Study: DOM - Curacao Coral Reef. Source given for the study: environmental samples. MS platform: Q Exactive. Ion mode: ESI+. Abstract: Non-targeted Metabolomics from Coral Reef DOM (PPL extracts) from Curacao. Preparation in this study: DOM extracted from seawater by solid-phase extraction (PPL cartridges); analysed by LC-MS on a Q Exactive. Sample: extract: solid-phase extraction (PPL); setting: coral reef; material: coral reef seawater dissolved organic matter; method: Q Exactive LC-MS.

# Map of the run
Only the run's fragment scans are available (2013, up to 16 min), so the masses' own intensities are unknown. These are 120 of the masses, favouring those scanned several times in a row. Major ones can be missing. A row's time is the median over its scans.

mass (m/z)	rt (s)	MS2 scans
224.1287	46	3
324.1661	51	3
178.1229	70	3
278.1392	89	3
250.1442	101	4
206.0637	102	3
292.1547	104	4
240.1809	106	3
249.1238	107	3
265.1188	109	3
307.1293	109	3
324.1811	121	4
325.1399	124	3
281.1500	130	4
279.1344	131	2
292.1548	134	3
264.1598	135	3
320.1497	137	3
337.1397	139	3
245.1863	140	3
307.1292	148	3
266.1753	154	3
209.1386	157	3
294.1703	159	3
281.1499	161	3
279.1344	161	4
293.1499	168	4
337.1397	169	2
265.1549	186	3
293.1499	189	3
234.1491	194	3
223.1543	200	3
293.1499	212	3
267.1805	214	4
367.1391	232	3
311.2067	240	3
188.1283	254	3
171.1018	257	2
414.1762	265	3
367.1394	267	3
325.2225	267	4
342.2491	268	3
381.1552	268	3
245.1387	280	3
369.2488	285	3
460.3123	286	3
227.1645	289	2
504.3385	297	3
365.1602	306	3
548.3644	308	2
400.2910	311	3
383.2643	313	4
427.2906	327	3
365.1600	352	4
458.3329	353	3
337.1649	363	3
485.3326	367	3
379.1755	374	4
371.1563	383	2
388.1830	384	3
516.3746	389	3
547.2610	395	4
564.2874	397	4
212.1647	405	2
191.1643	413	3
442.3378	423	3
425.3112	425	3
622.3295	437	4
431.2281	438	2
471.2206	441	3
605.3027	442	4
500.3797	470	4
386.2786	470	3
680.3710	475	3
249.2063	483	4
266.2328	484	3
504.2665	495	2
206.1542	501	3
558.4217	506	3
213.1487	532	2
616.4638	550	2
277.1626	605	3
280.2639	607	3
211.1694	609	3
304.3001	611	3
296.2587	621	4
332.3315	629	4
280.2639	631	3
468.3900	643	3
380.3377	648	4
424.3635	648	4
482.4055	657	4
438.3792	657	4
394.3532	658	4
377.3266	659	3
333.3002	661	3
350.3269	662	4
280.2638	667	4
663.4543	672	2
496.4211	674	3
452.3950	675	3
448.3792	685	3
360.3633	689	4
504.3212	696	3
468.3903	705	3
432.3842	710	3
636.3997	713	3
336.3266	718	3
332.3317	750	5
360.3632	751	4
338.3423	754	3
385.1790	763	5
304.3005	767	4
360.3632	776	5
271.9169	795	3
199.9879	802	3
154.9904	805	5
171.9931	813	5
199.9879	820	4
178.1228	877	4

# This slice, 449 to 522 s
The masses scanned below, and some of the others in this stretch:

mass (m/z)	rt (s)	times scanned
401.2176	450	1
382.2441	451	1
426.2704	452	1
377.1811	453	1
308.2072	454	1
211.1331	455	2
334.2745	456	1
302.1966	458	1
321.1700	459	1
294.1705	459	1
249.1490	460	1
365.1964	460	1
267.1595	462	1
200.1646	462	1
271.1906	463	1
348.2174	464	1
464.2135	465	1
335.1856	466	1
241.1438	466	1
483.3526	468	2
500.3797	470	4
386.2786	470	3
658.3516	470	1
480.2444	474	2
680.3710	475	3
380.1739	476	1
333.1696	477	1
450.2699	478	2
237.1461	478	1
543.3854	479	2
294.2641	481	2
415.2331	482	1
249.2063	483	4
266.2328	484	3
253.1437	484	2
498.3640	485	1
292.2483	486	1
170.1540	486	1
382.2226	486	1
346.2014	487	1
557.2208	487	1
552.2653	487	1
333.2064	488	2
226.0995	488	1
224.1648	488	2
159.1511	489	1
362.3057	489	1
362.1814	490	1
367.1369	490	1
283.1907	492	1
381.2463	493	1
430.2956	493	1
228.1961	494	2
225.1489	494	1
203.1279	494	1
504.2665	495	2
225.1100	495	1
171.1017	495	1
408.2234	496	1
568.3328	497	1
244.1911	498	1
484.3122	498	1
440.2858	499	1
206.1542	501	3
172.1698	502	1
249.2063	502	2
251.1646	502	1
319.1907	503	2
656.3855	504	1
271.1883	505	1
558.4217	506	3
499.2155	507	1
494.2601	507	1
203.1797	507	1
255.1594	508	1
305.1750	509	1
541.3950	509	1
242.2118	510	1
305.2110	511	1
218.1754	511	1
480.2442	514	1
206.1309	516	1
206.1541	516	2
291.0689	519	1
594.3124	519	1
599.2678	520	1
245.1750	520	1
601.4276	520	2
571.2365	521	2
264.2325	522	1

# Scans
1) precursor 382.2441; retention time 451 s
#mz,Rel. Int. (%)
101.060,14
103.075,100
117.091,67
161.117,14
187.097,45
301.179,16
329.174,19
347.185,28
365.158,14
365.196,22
Tentative formulas, best first: C17H36NO8+ 0.34. Small ions: 161.117 C8H17O3+, 117.091 C6H13O2+, 103.075 C5H11O2+, 101.060 C5H9O2+.

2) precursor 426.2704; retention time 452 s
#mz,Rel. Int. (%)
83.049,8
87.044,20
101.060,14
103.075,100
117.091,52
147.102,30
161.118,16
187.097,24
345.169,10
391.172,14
Likely formula C19H36O9 ([M+NH4]+, ion C19H40NO9+). A better scan would help confirm this.
Peaks: 83.049 = C5H7O+; 87.044 = C4H7O2+; 101.060 = C5H9O2+; 103.075 = C5H11O2+; 117.091 = C6H13O2+; 147.102 = C7H15O3+; 161.118 = C8H17O3+; 187.097 = C9H15O4+

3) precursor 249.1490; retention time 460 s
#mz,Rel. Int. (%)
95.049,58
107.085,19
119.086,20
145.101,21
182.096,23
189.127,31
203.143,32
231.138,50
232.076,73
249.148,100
Ion formula C15H21O3+; adduct and structure open.
Peaks: 95.049 = C6H7O+; 107.085 = C8H11+; 119.086 = C9H11+; 145.101 = C11H13+; 189.127 = C13H17O+; 203.143 = C14H19O+; 231.138 = C15H19O2+; 249.148 = C15H21O3+ precursor

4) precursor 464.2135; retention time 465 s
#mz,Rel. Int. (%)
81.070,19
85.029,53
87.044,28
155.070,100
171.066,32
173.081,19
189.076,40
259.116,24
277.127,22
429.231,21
Likely formula C20H30O11 ([M+NH4]+, ion C20H34NO11+).
Peaks: 81.070 = C6H9+; 85.029 = C4H5O2+; 87.044 = C4H7O2+; 155.070 = C8H11O3+; 171.066 = C8H11O4+; 173.081 = C8H13O4+; 189.076 = C8H13O5+; 277.127 = C12H21O7+

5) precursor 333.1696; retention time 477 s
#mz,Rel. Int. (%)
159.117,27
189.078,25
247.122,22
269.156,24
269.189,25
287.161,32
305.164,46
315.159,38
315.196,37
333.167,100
Mass differences fit H2O to 315.159. Small ions: 159.117 C12H15+.

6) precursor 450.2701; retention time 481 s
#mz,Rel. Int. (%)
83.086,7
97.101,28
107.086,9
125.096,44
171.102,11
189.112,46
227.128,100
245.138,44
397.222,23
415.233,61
Ion formula probably C21H40NO9+.
Peaks: 83.086 = C6H11+; 97.101 = C7H13+; 107.086 = C8H11+; 125.096 = C8H13O+; 171.102 = C9H15O3+; 189.112 = C9H17O4+; 227.128 = C12H19O4+; 245.138 = C12H21O5+; 397.222 = C21H33O7+; 415.233 = C21H35O8+

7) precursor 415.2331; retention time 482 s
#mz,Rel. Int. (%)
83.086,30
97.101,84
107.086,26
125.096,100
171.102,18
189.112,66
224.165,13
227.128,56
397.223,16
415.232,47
Ion formula C21H35O8+; adduct and structure open.
Peaks: 83.086 = C6H11+; 97.101 = C7H13+; 107.086 = C8H11+; 125.096 = C8H13O+; 171.102 = C9H15O3+; 189.112 = C9H17O4+; 227.128 = C12H19O4+; 397.223 = C21H33O7+; 415.232 = C21H35O8+ precursor

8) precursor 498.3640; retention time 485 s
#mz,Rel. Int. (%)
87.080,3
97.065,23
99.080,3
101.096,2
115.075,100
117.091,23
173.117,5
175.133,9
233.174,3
Likely formula C24H48O9 ([M+NH4]+, ion C24H52NO9+).
Peaks: 97.065 = C6H9O+; 115.075 = C6H11O2+; 117.091 = C6H13O2+; 173.117 = C9H17O3+; 175.133 = C9H19O3+

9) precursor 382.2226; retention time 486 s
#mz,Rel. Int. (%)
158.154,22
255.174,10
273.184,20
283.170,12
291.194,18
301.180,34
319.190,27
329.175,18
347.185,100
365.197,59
Ion formula C20H32NO6+; adduct and structure open.
Peaks: 158.154 = C9H20NO+; 255.174 = C18H23O+; 273.184 = C18H25O2+; 283.170 = C19H23O2+; 301.180 = C19H25O3+; 319.190 = C19H27O4+; 329.175 = C20H25O4+; 347.185 = C20H27O5+; 365.197 = C20H29O6+

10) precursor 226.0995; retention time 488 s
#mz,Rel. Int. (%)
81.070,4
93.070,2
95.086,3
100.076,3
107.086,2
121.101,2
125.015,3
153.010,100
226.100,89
Ion formula C12H17ClNO+; adduct and structure open. Likely class: Benzene and substituted derivatives.
Peaks: 153.010 = C8H6ClO+; 226.100 = C12H17ClNO+ precursor

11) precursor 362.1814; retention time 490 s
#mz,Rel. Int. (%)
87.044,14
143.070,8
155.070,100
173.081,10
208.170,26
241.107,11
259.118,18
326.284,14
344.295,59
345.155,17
Ion formula C16H28NO8+; adduct and structure open.
Peaks: 87.044 = C4H7O2+; 143.070 = C7H11O3+; 155.070 = C8H11O3+; 173.081 = C8H13O4+; 208.170 = C13H22NO+; 241.107 = C12H17O5+; 259.118 = C12H19O6+; 345.155 = C16H25O8+

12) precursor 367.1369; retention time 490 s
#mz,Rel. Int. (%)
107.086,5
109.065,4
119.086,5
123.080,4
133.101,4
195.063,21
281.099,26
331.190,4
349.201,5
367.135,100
Ion formula C16H24NaO8+; adduct and structure open.
Peaks: 107.086 = C8H11+; 109.065 = C7H9O+; 119.086 = C9H11+; 123.080 = C8H11O+; 133.101 = C10H13+; 195.063 = C8H12NaO4+; 281.099 = C12H18NaO6+; 367.135 = C16H24NaO8+ precursor

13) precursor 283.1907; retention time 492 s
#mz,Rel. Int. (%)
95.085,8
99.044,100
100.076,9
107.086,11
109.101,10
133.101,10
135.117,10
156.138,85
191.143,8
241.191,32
Ion formula probably C16H27O4+.
Peaks: 95.085 = C7H11+; 99.044 = C5H7O2+; 107.086 = C8H11+; 109.101 = C8H13+; 133.101 = C10H13+; 135.117 = C10H15+; 191.143 = C13H19O+

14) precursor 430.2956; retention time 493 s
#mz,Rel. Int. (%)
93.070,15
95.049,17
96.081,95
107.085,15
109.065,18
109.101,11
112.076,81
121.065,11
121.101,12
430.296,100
Ion formula C26H40NO4+; adduct and structure open.
Peaks: 93.070 = C7H9+; 95.049 = C6H7O+; 96.081 = C6H10N+; 107.085 = C8H11+; 109.065 = C7H9O+; 109.101 = C8H13+; 112.076 = C6H10NO+; 121.065 = C8H9O+; 121.101 = C9H13+; 430.296 = C26H40NO4+ precursor

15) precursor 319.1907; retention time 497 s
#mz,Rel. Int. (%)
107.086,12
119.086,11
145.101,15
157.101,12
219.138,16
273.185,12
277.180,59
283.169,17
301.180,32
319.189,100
Ion formula C19H27O4+; adduct and structure open.
Peaks: 107.086 = C8H11+; 119.086 = C9H11+; 145.101 = C11H13+; 157.101 = C12H13+; 219.138 = C14H19O2+; 273.185 = C18H25O2+; 277.180 = C17H25O3+; 283.169 = C19H23O2+; 301.180 = C19H25O3+; 319.189 = C19H27O4+ precursor

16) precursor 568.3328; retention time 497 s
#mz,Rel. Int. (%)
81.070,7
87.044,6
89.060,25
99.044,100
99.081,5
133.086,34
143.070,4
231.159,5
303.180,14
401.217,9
Likely formula C26H46O12 ([M+NH4]+, ion C26H50NO12+). Likely class: Carboxylic acids and derivatives.
Peaks: 81.070 = C6H9+; 87.044 = C4H7O2+; 89.060 = C4H9O2+; 99.044 = C5H7O2+; 99.081 = C6H11O+; 133.086 = C6H13O3+; 231.159 = C12H23O4+; 303.180 = C15H27O6+

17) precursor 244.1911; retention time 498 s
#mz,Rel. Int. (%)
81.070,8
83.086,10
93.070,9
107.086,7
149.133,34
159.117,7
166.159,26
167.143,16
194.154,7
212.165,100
Likely formula C13H25NO3 ([M+H]+, ion C13H26NO3+). Likely class: Fatty Acyls.
Peaks: 81.070 = C6H9+; 83.086 = C6H11+; 93.070 = C7H9+; 107.086 = C8H11+; 149.133 = C11H17+; 159.117 = C12H15+; 166.159 = C11H20N+; 167.143 = C11H19O+; 194.154 = C12H20NO+; 212.165 = C12H22NO2+

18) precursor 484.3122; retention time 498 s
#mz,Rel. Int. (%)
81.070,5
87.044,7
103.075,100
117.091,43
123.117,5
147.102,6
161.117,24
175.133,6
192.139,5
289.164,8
Likely formula C22H42O10 ([M+NH4]+, ion C22H46NO10+).
Peaks: 81.070 = C6H9+; 87.044 = C4H7O2+; 103.075 = C5H11O2+; 117.091 = C6H13O2+; 123.117 = C9H15+; 147.102 = C7H15O3+; 161.117 = C8H17O3+; 175.133 = C9H19O3+; 192.139 = C12H18NO+

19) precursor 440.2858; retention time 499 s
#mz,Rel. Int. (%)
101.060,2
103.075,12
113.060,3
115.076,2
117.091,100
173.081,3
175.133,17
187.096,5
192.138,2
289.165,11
Likely formula C20H38O9 ([M+NH4]+, ion C20H42NO9+).
Peaks: 103.075 = C5H11O2+; 117.091 = C6H13O2+; 175.133 = C9H19O3+; 187.096 = C9H15O4+

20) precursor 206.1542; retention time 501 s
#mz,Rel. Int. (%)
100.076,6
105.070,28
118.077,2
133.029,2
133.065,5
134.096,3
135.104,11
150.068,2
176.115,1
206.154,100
Likely formula C13H19NO ([M+H]+, ion C13H20NO+).
Peaks: 100.076 = C5H10NO+; 105.070 = C8H9+; 133.065 = C9H9O+; 134.096 = C9H12N+; 135.104 = C9H13N+•; 206.154 = C13H20NO+ precursor

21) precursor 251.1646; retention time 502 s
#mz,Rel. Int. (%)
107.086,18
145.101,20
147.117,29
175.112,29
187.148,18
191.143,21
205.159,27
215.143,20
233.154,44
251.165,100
Likely formula C15H22O3 ([M+H]+, ion C15H23O3+).
Peaks: 107.086 = C8H11+; 145.101 = C11H13+; 147.117 = C11H15+; 175.112 = C12H15O+; 187.148 = C14H19+; 191.143 = C13H19O+; 205.159 = C14H21O+; 215.143 = C15H19O+; 233.154 = C15H21O2+; 251.165 = C15H23O3+ precursor

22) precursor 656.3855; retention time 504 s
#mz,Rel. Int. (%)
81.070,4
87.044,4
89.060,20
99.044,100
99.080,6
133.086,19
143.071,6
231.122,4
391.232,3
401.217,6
Likely formula C30H54O14 ([M+NH4]+, ion C30H58NO14+). Likely class: Carboxylic acids and derivatives.
Peaks: 81.070 = C6H9+; 87.044 = C4H7O2+; 89.060 = C4H9O2+; 99.044 = C5H7O2+; 99.080 = C6H11O+; 133.086 = C6H13O3+; 143.071 = C7H11O3+

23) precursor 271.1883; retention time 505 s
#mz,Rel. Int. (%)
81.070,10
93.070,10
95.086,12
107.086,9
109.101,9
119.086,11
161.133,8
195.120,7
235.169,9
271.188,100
Ion formula probably C13H28NaO4+. This ion alone may not settle the call.
Peaks: 81.070 = C6H9+; 93.070 = C7H9+; 95.086 = C7H11+; 107.086 = C8H11+; 109.101 = C8H13+; 119.086 = C9H11+; 161.133 = C12H17+; 271.188 = C13H28NaO4+ precursor

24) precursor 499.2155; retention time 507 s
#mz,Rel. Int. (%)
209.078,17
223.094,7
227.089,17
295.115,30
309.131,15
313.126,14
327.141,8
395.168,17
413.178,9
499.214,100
Likely formula C22H36O11 ([M+Na]+, ion C22H36NaO11+).
Peaks: 209.078 = C9H14NaO4+; 223.094 = C10H16NaO4+; 227.089 = C9H16NaO5+; 295.115 = C13H20NaO6+; 309.131 = C14H22NaO6+; 313.126 = C13H22NaO7+; 327.141 = C14H24NaO7+; 395.168 = C18H28NaO8+; 413.178 = C18H30NaO9+; 499.214 = C22H36NaO11+ precursor

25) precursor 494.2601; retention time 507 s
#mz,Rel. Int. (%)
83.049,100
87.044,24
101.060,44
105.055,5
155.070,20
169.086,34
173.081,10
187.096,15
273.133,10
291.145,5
Comes out with scan 24, and together they fit one molecule, C22H36O11, as [M+Na]+ there and [M+NH4]+ here. So this ion is probably C22H40NO11+.
Peaks: 83.049 = C5H7O+; 87.044 = C4H7O2+; 101.060 = C5H9O2+; 105.055 = C4H9O3+; 155.070 = C8H11O3+; 169.086 = C9H13O3+; 173.081 = C8H13O4+; 187.096 = C9H15O4+; 273.133 = C13H21O6+; 291.145 = C13H23O7+

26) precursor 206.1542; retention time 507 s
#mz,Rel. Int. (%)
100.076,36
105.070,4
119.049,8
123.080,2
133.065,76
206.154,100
Likely formula C13H19NO ([M+H]+, ion C13H20NO+). Likely class: Benzene and substituted derivatives.
Peaks: 100.076 = C5H10NO+; 105.070 = C8H9+; 119.049 = C8H7O+; 133.065 = C9H9O+; 206.154 = C13H20NO+ precursor

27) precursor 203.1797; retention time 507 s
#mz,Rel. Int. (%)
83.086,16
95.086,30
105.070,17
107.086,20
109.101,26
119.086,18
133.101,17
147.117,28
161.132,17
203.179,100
Ion formula C15H23+; adduct and structure open.
Peaks: 83.086 = C6H11+; 95.086 = C7H11+; 105.070 = C8H9+; 107.086 = C8H11+; 109.101 = C8H13+; 119.086 = C9H11+; 133.101 = C10H13+; 147.117 = C11H15+; 161.132 = C12H17+; 203.179 = C15H23+ precursor

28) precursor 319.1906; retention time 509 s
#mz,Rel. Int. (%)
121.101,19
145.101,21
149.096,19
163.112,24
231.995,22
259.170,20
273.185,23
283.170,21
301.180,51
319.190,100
Ion formula C19H27O4+; adduct and structure open.
Peaks: 121.101 = C9H13+; 145.101 = C11H13+; 149.096 = C10H13O+; 163.112 = C11H15O+; 259.170 = C17H23O2+; 273.185 = C18H25O2+; 283.170 = C19H23O2+; 301.180 = C19H25O3+; 319.190 = C19H27O4+ precursor

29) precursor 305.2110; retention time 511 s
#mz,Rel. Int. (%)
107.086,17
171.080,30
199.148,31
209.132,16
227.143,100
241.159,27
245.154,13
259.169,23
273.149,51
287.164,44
Ion formula C19H29O3+; adduct and structure open.
Peaks: 107.086 = C8H11+; 199.148 = C15H19+; 209.132 = C16H17+; 227.143 = C16H19O+; 241.159 = C17H21O+; 245.154 = C16H21O2+; 259.169 = C17H23O2+

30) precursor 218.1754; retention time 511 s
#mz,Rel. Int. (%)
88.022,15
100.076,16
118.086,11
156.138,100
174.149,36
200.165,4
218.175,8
Ion formula C11H24NO3+; adduct and structure open.
Peaks: 100.076 = C5H10NO+; 118.086 = C5H12NO2+; 156.138 = C9H18NO+; 174.149 = C9H20NO2+; 200.165 = C11H22NO2+; 218.175 = C11H24NO3+ precursor

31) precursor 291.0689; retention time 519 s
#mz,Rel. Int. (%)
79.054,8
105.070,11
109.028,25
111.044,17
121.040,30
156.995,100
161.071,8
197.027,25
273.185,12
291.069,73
Tentatively 4-((4-(Allyloxy)phenyl)sulfonyl)phenol, C=CCOc1ccc(S(=O)(=O)c2ccc(O)cc2)cc1 or a related isomer (C15H14O4S, [M+H]+).
Peaks: 79.054 = C6H7+; 105.070 = C8H9+; 109.028 = C6H5O2+; 111.044 = C6H7O2+; 156.995 = C6H5O3S+; 197.027 = C9H9O3S+; 291.069 = C15H15O4S+ precursor
Possible structures for C15H14O4S [M+H]+ (probability): 4-((4-(Allyloxy)phenyl)sulfonyl)phenol, C=CCOc1ccc(S(=O)(=O)c2ccc(O)cc2)cc1 (0.18); 4-(4-hydroxyphenyl)sulfonyl-2-prop-2-enylphenol, C=CCc1cc(S(=O)(=O)c2ccc(O)cc2)ccc1O (0.10); other (0.72)

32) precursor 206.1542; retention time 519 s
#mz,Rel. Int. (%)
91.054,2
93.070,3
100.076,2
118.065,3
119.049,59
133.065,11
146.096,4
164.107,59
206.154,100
Likely formula C13H19NO ([M+H]+, ion C13H20NO+). Likely class: Benzene and substituted derivatives.
Peaks: 93.070 = C7H9+; 118.065 = C8H8N+; 119.049 = C8H7O+; 133.065 = C9H9O+; 146.096 = C10H12N+; 164.107 = C10H14NO+; 206.154 = C13H20NO+ precursor

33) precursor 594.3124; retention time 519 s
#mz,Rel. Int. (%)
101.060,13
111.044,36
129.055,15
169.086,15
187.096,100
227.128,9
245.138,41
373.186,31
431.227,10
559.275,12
Likely formula C27H44O13 ([M+NH4]+, ion C27H48NO13+). Likely class: Carboxylic acids and derivatives.
Peaks: 101.060 = C5H9O2+; 111.044 = C6H7O2+; 129.055 = C6H9O3+; 169.086 = C9H13O3+; 187.096 = C9H15O4+; 227.128 = C12H19O4+; 245.138 = C12H21O5+; 373.186 = C18H29O8+; 431.227 = C21H35O9+; 559.275 = C27H43O12+

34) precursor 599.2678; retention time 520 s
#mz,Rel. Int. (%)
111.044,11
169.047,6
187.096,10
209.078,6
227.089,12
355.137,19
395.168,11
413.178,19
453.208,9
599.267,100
Elutes with scan 33, and the two masses fit one molecule, C27H44O13, as [M+NH4]+ there and [M+Na]+ here. That would make the ion C27H44NaO13+.
Peaks: 111.044 = C6H7O2+; 169.047 = C6H10NaO4+; 187.096 = C9H15O4+; 209.078 = C9H14NaO4+; 227.089 = C9H16NaO5+; 355.137 = C15H24NaO8+; 395.168 = C18H28NaO8+; 413.178 = C18H30NaO9+; 599.267 = C27H44NaO13+ precursor

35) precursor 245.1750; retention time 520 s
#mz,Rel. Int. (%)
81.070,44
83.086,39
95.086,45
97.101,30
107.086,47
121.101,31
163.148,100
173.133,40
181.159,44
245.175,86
Formula C13H24O4, ion [M+H]+. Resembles Brassylic acid (O=C(O)CCCCCCCCCCCC(=O)O) but not peak for peak; possibly an isomer. Branching and double-bond position are not determined by this spectrum. Compound class: Lipids and lipid-like molecules / Fatty Acyls.
Peaks: 81.070 = C6H9+; 83.086 = C6H11+; 95.086 = C7H11+; 97.101 = C7H13+; 107.086 = C8H11+; 121.101 = C9H13+; 163.148 = C12H19+; 173.133 = C13H17+; 181.159 = C12H21O+; 245.175 = C13H25O4+ precursor

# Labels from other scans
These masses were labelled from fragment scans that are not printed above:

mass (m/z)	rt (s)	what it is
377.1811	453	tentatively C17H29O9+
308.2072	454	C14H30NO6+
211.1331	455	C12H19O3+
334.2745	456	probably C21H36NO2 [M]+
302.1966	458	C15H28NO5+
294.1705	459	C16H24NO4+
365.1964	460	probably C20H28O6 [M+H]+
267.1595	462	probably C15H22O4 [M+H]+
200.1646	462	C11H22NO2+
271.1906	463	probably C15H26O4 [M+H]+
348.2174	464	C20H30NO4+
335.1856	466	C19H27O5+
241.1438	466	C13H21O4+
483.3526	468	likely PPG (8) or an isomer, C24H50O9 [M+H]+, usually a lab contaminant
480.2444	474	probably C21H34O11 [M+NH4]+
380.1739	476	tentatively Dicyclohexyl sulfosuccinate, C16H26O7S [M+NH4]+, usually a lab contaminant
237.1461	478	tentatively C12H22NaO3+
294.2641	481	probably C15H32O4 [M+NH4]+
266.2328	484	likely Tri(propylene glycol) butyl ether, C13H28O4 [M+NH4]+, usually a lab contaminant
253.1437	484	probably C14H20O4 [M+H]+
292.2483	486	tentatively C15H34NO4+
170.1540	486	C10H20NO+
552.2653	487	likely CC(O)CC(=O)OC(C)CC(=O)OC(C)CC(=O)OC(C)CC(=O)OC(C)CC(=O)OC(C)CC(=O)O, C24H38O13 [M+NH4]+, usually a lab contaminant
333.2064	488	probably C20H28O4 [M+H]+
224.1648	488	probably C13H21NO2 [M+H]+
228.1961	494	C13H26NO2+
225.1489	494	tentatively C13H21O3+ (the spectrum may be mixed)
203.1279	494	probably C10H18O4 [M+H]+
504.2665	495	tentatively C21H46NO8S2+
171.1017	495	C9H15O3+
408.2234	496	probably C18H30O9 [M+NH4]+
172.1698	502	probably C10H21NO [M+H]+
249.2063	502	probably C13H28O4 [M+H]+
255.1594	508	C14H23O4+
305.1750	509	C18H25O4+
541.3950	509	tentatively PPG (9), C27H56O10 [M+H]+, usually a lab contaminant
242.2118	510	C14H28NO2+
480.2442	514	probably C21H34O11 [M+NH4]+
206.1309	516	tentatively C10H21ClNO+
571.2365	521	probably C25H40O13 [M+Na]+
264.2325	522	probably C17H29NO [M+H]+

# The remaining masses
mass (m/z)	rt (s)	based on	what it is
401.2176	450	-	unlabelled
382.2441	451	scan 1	unlabelled
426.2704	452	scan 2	probably C19H36O9 [M+NH4]+
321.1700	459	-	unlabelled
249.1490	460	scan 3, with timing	probably [M+H-H2O]+ of the molecule that gives 267.1595 (C15H22O4)
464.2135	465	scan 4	probably C20H30O11 [M+NH4]+
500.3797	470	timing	probably [M+NH4]+ of the molecule that gives 483.3526 (likely PPG (8) or an isomer), usually a lab contaminant
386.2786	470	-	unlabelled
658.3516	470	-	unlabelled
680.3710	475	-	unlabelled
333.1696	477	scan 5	unlabelled
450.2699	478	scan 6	tentatively C21H40NO9+
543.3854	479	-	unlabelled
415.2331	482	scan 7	C21H35O8+
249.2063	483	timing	probably [M+H]+ of the molecule that gives 266.2328 (likely Tri(propylene glycol) butyl ether), usually a lab contaminant
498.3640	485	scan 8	probably C24H48O9 [M+NH4]+
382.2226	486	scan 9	C20H32NO6+
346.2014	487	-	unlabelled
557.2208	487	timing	probably [M+Na]+ of the molecule that gives 552.2653 (C24H38O13), usually a lab contaminant
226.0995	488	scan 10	C12H17ClNO+
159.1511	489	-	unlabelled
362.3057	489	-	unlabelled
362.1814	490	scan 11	C16H28NO8+
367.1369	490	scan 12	C16H24NaO8+
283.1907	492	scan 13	tentatively C16H27O4+
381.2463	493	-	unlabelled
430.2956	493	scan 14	C26H40NO4+
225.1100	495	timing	probably [M+Na]+ of the molecule that gives 203.1279 (C10H18O4)
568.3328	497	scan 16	probably C26H46O12 [M+NH4]+
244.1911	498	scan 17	probably C13H25NO3 [M+H]+
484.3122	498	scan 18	probably C22H42O10 [M+NH4]+
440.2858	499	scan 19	probably C20H38O9 [M+NH4]+
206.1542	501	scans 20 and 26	probably C13H19NO [M+H]+
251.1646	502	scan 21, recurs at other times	probably C15H22O3 [M+H]+ (perhaps background, or a peak's tail)
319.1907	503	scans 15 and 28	C19H27O4+
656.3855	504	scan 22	probably C30H54O14 [M+NH4]+
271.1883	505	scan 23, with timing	probably [M+Na]+ of the molecule that gives 249.2063 (C13H28O4)
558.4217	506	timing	probably [M+NH4]+ of the molecule that gives 541.3950 (tentatively PPG (9)), usually a lab contaminant
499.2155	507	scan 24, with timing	probably [M+Na]+ of the molecule that gives 494.2601 (C22H36O11)
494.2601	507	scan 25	probably C22H36O11 [M+NH4]+
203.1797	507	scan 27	C15H23+
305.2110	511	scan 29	C19H29O3+
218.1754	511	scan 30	C11H24NO3+
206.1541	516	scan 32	probably C13H19NO [M+H]+
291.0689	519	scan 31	tentatively 4-((4-(Allyloxy)phenyl)sulfonyl)phenol or an isomer, C15H14O4S [M+H]+, usually a lab contaminant
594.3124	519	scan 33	probably C27H44O13 [M+NH4]+
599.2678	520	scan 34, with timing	probably [M+Na]+ of the molecule that gives 594.3124 (C27H44O13)
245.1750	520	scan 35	tentatively Brassylic acid or an isomer, C13H24O4 [M+H]+, usually a lab contaminant
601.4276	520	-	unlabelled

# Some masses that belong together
- At 462 s, 2 masses probably come from one molecule, C15H22O4: 267.1595 [M+H]+ and 249.1490 [M+H-H2O]+.
- At 468 s, 2 masses probably come from one molecule, likely PPG (8) or an isomer (C24H50O9), usually a lab contaminant: 483.3526 [M+H]+ and 500.3797 [M+NH4]+.
- At 484 s, 2 masses probably come from one molecule, likely Tri(propylene glycol) butyl ether (C13H28O4), usually a lab contaminant: 266.2328 [M+NH4]+ and 249.2063 [M+H]+.
- At 487 s, 2 masses probably come from one molecule, likely CC(O)CC(=O)OC(C)CC(=O)OC(C)CC(=O)OC(C)CC(=O)OC(C)CC(=O)OC(C)CC(=O)O (C24H38O13), usually a lab contaminant: 552.2653 [M+NH4]+ and 557.2208 [M+Na]+.
- At 494 s, 2 masses probably come from one molecule, C10H18O4: 203.1279 [M+H]+ and 225.1100 [M+Na]+.
- At 502 s, 2 masses probably come from one molecule, C13H28O4: 249.2063 [M+H]+ and 271.1883 [M+Na]+.
- At 507 s, 2 masses probably come from one molecule, C22H36O11: 494.2601 [M+NH4]+ and 499.2155 [M+Na]+.
- At 509 s, 2 masses probably come from one molecule, tentatively PPG (9) (C27H56O10), usually a lab contaminant: 541.3950 [M+H]+ and 558.4217 [M+NH4]+.
- At 519 s, 2 masses probably come from one molecule, C27H44O13: 594.3124 [M+NH4]+ and 599.2678 [M+Na]+.